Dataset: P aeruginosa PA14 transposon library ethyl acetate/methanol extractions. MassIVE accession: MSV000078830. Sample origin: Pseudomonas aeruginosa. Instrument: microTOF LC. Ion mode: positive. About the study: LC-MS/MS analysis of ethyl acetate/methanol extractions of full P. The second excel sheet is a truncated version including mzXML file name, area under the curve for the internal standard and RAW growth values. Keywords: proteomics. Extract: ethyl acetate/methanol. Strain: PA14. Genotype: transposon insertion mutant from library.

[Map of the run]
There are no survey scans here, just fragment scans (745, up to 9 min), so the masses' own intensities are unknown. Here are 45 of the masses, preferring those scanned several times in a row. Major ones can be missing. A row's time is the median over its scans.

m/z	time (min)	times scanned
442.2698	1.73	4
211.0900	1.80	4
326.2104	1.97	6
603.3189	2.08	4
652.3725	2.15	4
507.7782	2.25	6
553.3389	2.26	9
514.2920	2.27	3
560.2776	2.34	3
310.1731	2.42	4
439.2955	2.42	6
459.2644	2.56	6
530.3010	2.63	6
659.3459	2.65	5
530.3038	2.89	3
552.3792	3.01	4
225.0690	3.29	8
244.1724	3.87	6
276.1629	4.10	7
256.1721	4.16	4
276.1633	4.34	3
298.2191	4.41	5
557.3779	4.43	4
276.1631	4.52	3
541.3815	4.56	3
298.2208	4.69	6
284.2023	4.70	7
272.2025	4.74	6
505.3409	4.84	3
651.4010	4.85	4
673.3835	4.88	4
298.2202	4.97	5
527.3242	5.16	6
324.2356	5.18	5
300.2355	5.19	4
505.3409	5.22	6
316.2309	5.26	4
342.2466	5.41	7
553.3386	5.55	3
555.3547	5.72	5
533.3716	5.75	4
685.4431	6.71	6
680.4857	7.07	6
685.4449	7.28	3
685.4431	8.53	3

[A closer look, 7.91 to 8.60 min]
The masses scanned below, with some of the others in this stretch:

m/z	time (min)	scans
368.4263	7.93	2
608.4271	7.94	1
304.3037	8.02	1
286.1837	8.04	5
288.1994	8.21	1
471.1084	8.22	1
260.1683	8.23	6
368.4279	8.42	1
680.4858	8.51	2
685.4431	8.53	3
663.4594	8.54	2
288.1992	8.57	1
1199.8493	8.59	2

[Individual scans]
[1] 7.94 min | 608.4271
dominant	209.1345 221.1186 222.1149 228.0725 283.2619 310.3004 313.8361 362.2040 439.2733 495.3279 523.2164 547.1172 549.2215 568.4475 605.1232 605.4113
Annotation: Best ion formula, uncertain: C31H63NO8P+. A better scan would help confirm this.

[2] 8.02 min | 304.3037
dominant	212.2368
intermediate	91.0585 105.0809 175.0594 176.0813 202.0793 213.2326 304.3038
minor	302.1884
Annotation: Best ion formula, uncertain: C21H38N+. A better scan would help confirm this. Estimated probability 0.62.
Peaks: 212.2368 C14H30N+

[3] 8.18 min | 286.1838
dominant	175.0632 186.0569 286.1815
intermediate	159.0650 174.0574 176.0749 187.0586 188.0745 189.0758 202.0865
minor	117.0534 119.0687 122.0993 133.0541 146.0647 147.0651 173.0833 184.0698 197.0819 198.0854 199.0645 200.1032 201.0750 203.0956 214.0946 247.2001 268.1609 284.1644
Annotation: Probably not a sample metabolite as such: calcium adduct ion, CaC15H29NNa+. Estimated probability 0.79.

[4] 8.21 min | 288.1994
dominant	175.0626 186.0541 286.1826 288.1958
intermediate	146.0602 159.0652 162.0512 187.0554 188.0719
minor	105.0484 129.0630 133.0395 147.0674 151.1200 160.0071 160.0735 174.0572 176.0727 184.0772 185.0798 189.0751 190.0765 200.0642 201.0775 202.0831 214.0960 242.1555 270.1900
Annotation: Probably not a sample metabolite as such: magnesium adduct ion, MgC14H29N2ONa+. Estimated probability 0.58.

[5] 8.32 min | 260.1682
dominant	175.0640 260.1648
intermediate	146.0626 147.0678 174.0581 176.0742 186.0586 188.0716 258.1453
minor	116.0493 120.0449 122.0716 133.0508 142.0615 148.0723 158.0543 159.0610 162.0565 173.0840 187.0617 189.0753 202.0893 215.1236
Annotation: [M+H]+ of C16H21NO2; best candidate, uncertain: 2-heptyl-3-hydroxy-4(1H)-Quinolone, CCCCCCCc1nc2ccccc2c(O)c1O. Estimated probability 0.66.
Peaks: 116.0493 C8H6N+; 120.0449 C7H6NO+; 162.0565 C9H8NO2+; 188.0716 C11H10NO2+; 260.1648 precursor
Structure candidates for C16H21NO2 [M+H]+, most likely first: 2-heptyl-3-hydroxy-4(1H)-Quinolone, CCCCCCCc1nc2ccccc2c(O)c1O (0.66); none of these (0.34)

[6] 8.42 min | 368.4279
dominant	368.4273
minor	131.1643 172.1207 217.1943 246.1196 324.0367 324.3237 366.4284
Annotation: Best ion formula, uncertain: C25H54N+. A better scan would help confirm this.

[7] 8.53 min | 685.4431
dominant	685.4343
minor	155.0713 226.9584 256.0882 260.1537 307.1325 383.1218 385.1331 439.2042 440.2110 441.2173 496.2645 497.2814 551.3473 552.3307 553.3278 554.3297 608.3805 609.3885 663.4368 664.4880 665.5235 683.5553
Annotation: Best ion formula, uncertain: C42H63NaO4P+. Another ion of the same compound would help confirm this.

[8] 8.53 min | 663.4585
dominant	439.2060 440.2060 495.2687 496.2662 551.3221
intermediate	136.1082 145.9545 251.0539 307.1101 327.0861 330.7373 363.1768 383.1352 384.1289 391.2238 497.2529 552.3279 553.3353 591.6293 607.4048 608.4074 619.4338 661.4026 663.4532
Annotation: [M+H]+ of C42H63O4P, probably Tris(2,4-di-tert-butylphenyl)phosphate, CC(C)(C)c1ccc(OP(=O)(Oc2ccc(C(C)(C)C)cc2C(C)(C)C)Oc2ccc(C(C)(C)C)cc2C(C)(C)C)c(C(C)(C)C)c1. Estimated probability 0.80.
Peaks: 363.1768 C27H23O+; 439.2060 C26H32O4P+; 495.2687 C30H40O4P+; 551.3221 C34H48O4P+; 619.4338 C40H60O3P+; 663.4532 precursor
Structure candidates for C42H63O4P [M+H]+, most likely first: Tris(2,4-di-tert-butylphenyl)phosphate, CC(C)(C)c1ccc(OP(=O)(Oc2ccc(C(C)(C)C)cc2C(C)(C)C)Oc2ccc(C(C)(C)C)cc2C(C)(C)C)c(C(C)(C)C)c1 (0.80); none of these (0.20)

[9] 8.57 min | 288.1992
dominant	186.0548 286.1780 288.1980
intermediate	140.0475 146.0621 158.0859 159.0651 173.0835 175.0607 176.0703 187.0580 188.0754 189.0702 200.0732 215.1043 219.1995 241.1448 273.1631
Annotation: Best ion formula, uncertain: C18H26NO2+. A better scan would help confirm this.

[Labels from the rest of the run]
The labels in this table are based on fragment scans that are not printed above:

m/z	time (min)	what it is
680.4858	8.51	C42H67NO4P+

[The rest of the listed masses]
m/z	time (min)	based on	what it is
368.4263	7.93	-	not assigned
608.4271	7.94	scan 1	tentatively C31H63NO8P+
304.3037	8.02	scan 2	tentatively C21H38N+
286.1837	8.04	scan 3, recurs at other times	probably a calcium adduct ion (perhaps background, or a peak's tail)
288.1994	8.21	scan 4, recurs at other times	probably a magnesium adduct ion (perhaps background, or a peak's tail)
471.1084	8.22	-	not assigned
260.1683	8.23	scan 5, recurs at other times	tentatively 2-heptyl-3-hydroxy-4(1H)-Quinolone, C16H21NO2 [M+H]+ (perhaps background, or a peak's tail)
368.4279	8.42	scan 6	tentatively C25H54N+
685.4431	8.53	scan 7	tentatively C42H63NaO4P+
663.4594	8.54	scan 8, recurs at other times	likely Tris(2,4-di-tert-butylphenyl)phosphate, C42H63O4P [M+H]+, usually a lab contaminant (perhaps background, or a peak's tail)
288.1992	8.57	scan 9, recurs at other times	tentatively C18H26NO2+ (perhaps background, or a peak's tail)
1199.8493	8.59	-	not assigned